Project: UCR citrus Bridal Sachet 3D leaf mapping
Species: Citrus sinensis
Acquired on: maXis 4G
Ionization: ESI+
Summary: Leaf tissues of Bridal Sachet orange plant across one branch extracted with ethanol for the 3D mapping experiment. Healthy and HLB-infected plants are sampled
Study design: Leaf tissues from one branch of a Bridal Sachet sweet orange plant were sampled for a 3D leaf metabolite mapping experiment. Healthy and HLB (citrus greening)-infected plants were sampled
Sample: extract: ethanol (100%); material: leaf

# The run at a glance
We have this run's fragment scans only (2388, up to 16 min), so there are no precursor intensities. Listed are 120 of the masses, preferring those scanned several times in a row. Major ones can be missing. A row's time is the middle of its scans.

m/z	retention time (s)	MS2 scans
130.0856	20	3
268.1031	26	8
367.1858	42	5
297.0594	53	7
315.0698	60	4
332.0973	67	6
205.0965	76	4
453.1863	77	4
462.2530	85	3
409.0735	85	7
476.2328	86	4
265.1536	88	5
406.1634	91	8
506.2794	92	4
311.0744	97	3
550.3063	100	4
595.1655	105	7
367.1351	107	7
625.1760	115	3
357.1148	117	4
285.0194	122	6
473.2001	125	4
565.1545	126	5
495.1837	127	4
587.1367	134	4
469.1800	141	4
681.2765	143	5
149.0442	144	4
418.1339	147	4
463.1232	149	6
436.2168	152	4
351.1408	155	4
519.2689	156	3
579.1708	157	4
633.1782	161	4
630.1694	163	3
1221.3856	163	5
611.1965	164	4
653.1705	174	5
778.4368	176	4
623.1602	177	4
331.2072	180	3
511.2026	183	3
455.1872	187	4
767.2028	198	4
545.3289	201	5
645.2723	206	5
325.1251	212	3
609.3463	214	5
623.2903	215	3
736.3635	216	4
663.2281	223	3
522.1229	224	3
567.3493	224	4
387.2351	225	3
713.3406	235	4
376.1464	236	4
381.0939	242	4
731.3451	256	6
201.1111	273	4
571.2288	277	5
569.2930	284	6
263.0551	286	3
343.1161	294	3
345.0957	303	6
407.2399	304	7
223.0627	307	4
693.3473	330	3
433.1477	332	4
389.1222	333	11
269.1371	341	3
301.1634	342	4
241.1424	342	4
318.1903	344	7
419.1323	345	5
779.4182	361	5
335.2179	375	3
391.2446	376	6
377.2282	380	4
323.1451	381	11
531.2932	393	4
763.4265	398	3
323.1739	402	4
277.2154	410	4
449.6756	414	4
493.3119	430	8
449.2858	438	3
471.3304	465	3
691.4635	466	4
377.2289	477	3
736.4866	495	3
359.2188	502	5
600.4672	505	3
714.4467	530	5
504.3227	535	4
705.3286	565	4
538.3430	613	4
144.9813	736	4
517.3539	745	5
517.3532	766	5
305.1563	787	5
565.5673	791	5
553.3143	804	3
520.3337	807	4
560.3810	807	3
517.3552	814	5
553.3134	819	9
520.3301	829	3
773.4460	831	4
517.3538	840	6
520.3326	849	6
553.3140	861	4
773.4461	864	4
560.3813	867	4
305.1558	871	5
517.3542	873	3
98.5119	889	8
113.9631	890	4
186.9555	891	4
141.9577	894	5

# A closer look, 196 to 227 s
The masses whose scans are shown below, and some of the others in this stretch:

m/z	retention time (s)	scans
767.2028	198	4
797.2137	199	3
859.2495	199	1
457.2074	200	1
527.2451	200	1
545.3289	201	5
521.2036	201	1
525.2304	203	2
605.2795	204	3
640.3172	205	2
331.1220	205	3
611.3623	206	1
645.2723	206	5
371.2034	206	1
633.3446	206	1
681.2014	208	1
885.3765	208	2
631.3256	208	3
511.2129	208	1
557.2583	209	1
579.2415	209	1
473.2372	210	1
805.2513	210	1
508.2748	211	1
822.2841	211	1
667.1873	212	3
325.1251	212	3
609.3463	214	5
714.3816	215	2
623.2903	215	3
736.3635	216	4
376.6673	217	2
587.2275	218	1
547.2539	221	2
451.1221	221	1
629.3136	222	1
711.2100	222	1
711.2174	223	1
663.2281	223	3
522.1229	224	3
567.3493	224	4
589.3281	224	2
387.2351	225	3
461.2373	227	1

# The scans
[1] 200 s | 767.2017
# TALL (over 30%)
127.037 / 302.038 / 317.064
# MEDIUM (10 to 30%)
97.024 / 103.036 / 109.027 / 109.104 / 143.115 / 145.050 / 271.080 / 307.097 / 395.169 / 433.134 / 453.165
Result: Tentative composition C34H39O20+. Confidence 0.79.
Peak formulas, by exact mass:
  433.134: C18H25O12+
  395.169: C20H27O8+
  317.064: C16H13O7+
  307.097: C19H15O4+
  271.080: C12H15O7+
  145.050: C6H9O4+
  127.037: C6H7O3+
  109.027: C6H5O2+

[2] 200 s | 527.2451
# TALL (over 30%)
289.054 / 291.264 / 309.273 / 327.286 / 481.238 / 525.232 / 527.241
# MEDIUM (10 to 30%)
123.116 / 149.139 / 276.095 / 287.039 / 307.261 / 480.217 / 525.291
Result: Mass differences fit CH2O2 to 481.238. Fragments with one fitting formula: 149.139 C5H17N4O+. No confident formula. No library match.

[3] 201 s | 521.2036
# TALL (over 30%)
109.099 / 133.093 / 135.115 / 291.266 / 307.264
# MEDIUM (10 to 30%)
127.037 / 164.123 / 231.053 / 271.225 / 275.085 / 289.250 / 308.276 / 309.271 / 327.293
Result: No confident formula. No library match.

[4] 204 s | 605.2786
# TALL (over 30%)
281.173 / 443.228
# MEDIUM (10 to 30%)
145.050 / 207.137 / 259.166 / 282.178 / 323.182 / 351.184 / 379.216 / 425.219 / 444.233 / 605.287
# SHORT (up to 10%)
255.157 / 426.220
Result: Mass differences fit C6H10O5 to 443.228, C12H20O10 to 281.173. No confident formula. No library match.

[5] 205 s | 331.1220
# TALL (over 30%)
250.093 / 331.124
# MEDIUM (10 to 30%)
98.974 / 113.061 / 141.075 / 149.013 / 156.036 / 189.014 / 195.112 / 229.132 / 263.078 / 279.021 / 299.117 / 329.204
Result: Tentative composition C16H19N4O2S+. Another ion of the same compound would help confirm this.

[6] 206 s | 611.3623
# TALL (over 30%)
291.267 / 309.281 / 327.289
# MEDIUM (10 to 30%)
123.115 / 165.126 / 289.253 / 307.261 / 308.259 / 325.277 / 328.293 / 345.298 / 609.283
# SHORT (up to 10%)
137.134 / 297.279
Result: No confident formula. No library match.

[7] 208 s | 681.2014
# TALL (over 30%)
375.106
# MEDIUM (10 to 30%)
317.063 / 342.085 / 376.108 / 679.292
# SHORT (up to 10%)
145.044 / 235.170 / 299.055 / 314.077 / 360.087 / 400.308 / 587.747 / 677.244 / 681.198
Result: Tentative composition C31H37O17+. Confidence 0.82.
Peak formulas, by exact mass:
  681.198: C31H37O17+ precursor
  375.106: C19H19O8+
  317.063: C16H13O7+
  299.055: C16H11O6+
  235.170: C15H23O2+

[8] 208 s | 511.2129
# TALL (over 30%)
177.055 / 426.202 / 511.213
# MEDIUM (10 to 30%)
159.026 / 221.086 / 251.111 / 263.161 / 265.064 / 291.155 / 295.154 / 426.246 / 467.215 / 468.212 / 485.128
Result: Tentative composition C23H36NaO11+. A better scan would help confirm this. Confidence 0.80.
Peak formulas, by exact mass:
  511.213: C23H36NaO11+ precursor
  295.154: C16H23O5+
  291.155: C15H24NaO4+
  251.111: C10H19O7+
  177.055: C10H9O3+
  159.026: C4H8NaO5+

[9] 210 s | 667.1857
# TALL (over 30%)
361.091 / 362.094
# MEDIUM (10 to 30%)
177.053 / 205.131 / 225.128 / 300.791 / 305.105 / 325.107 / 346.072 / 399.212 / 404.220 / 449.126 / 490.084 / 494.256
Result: Tentative composition C30H35O17+. Confidence 0.83.
Peak formulas, by exact mass:
  449.126: C18H25O13+
  399.212: C24H31O5+
  361.091: C18H17O8+
  325.107: C19H17O5+
  305.105: C9H21O11+
  225.128: C16H17O+
  177.053: C10H9O3+
Candidates for C30H34O17 [M+H]+, with the chance of each:
  0.10 Sudachiin C, COc1cc(-c2cc(=O)c3c(O)c(OC)c(OC4OC(COC(=O)CC(C)(O)COC=O)C(O)C(O)C4O)c(OC)c3o2)ccc1O
  0.06 COc1cc(-c2cc(=O)c3c(O)c(OC)c(OC(=O)CC(C)(O)CC(=O)O)c(OC)c3o2)ccc1OC1OC(CO)C(O)C(O)C1O
  0.05 Sudachiin B, COc1cc(-c2cc(=O)c3c(O)c(OC)c(O)c(OC)c3o2)ccc1OC1OC(COC(=O)CC(C)(O)COC=O)C(O)C(O)C1O
  0.79 other

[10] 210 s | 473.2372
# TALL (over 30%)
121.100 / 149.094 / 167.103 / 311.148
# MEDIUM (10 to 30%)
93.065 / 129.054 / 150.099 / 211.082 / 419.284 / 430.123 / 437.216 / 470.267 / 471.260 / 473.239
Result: Tentative composition C23H37O10+. A better scan would help confirm this. Confidence 0.73.
Peak formulas, by exact mass:
  473.239: C23H37O10+ precursor
  437.216: C23H33O8+ (loss of 2 H2O)
  311.148: C16H23O6+ (loss of C7H14O4)
  211.082: C7H15O7+
  129.054: C6H9O3+
  121.100: C9H13+

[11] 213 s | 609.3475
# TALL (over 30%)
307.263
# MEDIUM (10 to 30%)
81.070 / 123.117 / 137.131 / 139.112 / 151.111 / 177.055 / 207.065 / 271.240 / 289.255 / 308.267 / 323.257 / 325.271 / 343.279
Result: Fragments with one fitting formula: 123.117 C9H15+, 81.070 C6H9+. No confident formula. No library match.

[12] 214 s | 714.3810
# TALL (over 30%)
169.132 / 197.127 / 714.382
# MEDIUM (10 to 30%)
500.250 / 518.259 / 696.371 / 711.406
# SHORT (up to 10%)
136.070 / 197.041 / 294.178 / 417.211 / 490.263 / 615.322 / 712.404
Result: Ion C35H52N7O9+, likely [M+H]+ of C35H51N7O9; structure open. Confidence 0.92. Likely class: Carboxylic acids and derivatives. A better scan would help confirm this.
Peak formulas, by exact mass:
  714.382: C35H52N7O9+ precursor
  696.371: C35H50N7O8+ (loss of H2O)
  500.250: C25H34N5O6+
  197.127: C10H17N2O2+
  169.132: C9H17N2O+
Candidates for C35H51N7O9 [M+H]+, with the chance of each:
  0.19 CC(C)C1NC(=O)C2CCCN2C(=O)C(C(C)C)NC(=O)C2CCCN2C(=O)C(C(C)O)NC(=O)CNC(=O)C(Cc2ccc(O)cc2)NC1=O (in silico)
  0.81 other

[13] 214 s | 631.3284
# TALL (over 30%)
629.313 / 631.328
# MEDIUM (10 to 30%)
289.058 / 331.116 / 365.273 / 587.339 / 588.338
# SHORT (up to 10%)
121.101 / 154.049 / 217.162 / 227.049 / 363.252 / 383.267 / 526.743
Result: Mass differences fit CO2 to 587.339. Fragments with one fitting formula: 121.101 C9H13+. No confident formula. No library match.

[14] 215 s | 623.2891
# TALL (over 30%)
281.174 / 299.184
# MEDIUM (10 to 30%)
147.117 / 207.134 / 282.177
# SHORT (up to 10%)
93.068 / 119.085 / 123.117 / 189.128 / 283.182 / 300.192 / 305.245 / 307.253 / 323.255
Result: Mass differences fit C12H20O10 to 299.184. Fragments with one fitting formula: 147.117 C11H15+. No confident formula. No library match.

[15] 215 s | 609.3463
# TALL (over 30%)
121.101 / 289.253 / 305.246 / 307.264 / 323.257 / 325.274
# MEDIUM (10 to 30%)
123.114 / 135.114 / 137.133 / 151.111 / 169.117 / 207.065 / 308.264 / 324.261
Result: Fragments with one fitting formula: 137.133 C10H17+, 121.101 C9H13+. No confident formula. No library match.

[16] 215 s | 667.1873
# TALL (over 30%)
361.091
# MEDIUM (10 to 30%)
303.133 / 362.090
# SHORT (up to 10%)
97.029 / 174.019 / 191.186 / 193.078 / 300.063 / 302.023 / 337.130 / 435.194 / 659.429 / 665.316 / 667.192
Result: Tentative composition C30H35O17+. Confidence 0.62.
Peak formulas, by exact mass:
  667.192: C30H35O17+ precursor
  361.091: C18H17O8+
  337.130: C17H21O7+
  97.029: C5H5O2+

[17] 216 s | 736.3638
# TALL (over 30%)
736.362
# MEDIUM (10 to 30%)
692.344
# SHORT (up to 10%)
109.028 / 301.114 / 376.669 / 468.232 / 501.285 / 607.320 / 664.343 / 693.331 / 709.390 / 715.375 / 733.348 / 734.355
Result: Comes out with scan 12, and the two masses fit one molecule, C35H51N7O9, as [M+H]+ there and [M+Na]+ here. So this ion is probably C35H51N7NaO9+.
Peak formulas, by exact mass:
  607.320: C30H44N6NaO6+ (loss of C5H7NO3)
  109.028: C6H5O2+

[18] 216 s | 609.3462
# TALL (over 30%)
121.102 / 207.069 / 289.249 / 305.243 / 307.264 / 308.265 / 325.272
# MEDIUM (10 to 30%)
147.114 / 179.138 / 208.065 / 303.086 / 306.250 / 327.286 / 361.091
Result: Fragments with one fitting formula: 121.102 C9H13+. No confident formula. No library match.

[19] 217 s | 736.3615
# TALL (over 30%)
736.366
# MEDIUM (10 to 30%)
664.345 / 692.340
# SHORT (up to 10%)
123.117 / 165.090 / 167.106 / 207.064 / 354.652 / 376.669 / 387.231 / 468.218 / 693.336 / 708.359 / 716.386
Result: Comes out with scan 12, and together they fit one molecule, C35H51N7O9, as [M+H]+ there and [M+Na]+ here. That would make the ion C35H51N7NaO9+.
Peak formulas, by exact mass:
  736.366: C35H51N7NaO9+ precursor
  167.106: C10H15O2+
  165.090: C10H13O2+
  123.117: C9H15+

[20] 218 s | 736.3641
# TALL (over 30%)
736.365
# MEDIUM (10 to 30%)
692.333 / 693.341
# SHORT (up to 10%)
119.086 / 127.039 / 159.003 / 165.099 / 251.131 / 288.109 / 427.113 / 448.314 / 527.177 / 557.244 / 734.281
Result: Elutes with scan 12, and the two masses fit one molecule, C35H51N7O9, as [M+H]+ there and [M+Na]+ here. That would make the ion C35H51N7NaO9+.
Peak formulas, by exact mass:
  736.365: C35H51N7NaO9+ precursor
  165.099: C7H14N2NaO+
  127.039: C6H7O3+
  119.086: C9H11+

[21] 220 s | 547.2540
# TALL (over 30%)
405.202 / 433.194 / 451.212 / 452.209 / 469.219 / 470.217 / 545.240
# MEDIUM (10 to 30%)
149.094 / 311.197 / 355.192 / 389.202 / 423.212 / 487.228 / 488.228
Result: Tentative composition C29H39O10+. Confidence 0.82.
Peak formulas, by exact mass:
  487.228: C27H35O8+ (loss of C2H4O2)
  469.219: C27H33O7+ (loss of C2H6O3)
  451.212: C27H31O6+
  423.212: C26H31O5+ (loss of C3H8O5)
  405.202: C26H29O4+
  311.197: C21H27O2+

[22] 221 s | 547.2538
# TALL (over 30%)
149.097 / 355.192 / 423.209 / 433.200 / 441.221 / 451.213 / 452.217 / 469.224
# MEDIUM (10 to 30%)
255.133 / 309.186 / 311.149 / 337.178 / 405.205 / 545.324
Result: Tentative composition C29H39O10+. Confidence 0.83.
Peak formulas, by exact mass:
  469.224: C27H33O7+ (loss of C2H6O3)
  451.213: C27H31O6+
  441.221: C26H33O6+ (loss of C3H6O4)
  433.200: C27H29O5+
  405.205: C26H29O4+
  337.178: C22H25O3+
  311.149: C16H23O6+
  309.186: C21H25O2+
  149.097: C10H13O+

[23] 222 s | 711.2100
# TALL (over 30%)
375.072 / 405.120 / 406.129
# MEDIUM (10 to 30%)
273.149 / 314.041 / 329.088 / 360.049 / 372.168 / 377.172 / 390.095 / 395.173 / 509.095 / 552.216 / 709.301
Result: Tentative composition C32H39O18+. Confidence 0.54.
Peak formulas, by exact mass:
  509.095: C22H21O14+
  377.172: C24H25O4+
  375.072: C18H15O9+
  329.088: C14H17O9+
  273.149: C17H21O3+

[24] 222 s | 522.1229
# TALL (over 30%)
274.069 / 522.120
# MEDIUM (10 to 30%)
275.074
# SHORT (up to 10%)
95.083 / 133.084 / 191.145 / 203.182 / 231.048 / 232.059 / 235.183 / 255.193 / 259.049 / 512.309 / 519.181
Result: Candidate ion formulas, none certain: C18H29NNaO13S+, score 0.16. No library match.

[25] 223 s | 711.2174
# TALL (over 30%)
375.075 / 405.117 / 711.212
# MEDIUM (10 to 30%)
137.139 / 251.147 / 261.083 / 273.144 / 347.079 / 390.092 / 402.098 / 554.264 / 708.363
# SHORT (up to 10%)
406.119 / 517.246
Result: Tentative composition C32H39O18+. A better scan would help confirm this. Confidence 0.81.
Peak formulas, by exact mass:
  517.246: C28H37O9+ (loss of C4H2O9)
  405.117: C20H21O9+
  375.075: C11H19O14+
  347.079: C10H19O13+
  261.083: C7H17O10+
  251.147: C11H23O6+

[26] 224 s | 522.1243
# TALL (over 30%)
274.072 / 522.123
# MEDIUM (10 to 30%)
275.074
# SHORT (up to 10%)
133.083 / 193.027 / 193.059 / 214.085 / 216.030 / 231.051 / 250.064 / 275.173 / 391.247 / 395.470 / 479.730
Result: Candidate ion formulas, none certain: C15H30N3O13P2+, score 0.12. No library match.

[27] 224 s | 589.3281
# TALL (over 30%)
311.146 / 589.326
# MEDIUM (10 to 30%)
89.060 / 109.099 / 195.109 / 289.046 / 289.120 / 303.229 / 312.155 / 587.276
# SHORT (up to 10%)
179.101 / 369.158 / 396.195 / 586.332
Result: Fragments with one fitting formula: 89.060 C4H9O2+. Commonly read as 89.060 (polyethylene glycol unit), though other structures fit. No confident formula. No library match.

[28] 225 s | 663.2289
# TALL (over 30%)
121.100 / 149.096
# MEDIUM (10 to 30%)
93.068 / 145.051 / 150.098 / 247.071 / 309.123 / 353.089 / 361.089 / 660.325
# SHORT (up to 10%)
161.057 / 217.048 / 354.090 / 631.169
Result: Tentative composition C32H39O15+. Confidence 0.57.
Peak formulas, by exact mass:
  361.089: C18H17O8+
  309.123: C23H17O+
  217.048: C12H9O4+
  149.096: C10H13O+
  121.100: C9H13+
  93.068: C7H9+

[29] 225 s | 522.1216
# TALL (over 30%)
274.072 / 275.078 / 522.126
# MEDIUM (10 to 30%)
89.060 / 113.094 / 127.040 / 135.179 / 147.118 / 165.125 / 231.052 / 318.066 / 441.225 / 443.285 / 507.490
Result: Fragments with one fitting formula: 89.060 C4H9O2+. Commonly read as 89.060 (polyethylene glycol unit), though other structures fit. No confident formula. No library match.

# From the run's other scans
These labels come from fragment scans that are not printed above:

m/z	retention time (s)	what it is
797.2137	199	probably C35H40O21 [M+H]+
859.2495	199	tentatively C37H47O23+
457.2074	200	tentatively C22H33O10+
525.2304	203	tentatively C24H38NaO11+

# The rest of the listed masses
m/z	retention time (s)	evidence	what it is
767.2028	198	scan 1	tentatively C34H39O20+
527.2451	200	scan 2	no label
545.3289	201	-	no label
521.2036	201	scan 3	no label
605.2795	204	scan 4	no label
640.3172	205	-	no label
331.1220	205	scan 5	tentatively C16H19N4O2S+
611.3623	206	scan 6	no label
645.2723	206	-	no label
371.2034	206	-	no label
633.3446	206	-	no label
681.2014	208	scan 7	tentatively C31H37O17+
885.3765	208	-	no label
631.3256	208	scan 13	no label
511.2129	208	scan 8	tentatively C23H36NaO11+
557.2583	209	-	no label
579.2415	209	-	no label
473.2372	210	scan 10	tentatively C23H37O10+
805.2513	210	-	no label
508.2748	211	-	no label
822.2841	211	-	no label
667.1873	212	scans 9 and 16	tentatively C30H35O17+
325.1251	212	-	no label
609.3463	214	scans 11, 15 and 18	no label
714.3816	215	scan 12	probably C35H51N7O9 [M+H]+
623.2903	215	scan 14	no label
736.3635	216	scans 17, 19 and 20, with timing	probably [M+Na]+ of the molecule that gives 714.3816 (C35H51N7O9)
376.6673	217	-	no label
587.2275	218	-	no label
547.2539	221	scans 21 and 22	tentatively C29H39O10+
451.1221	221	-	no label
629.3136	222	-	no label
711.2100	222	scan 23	tentatively C32H39O18+
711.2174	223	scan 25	tentatively C32H39O18+
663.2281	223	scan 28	tentatively C32H39O15+
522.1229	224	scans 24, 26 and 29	no label
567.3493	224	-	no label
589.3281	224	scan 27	no label
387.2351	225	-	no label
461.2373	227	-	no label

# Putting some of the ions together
- At 215 s, 2 masses probably come from one molecule, C35H51N7O9: 714.3816 [M+H]+ and 736.3635 [M+Na]+.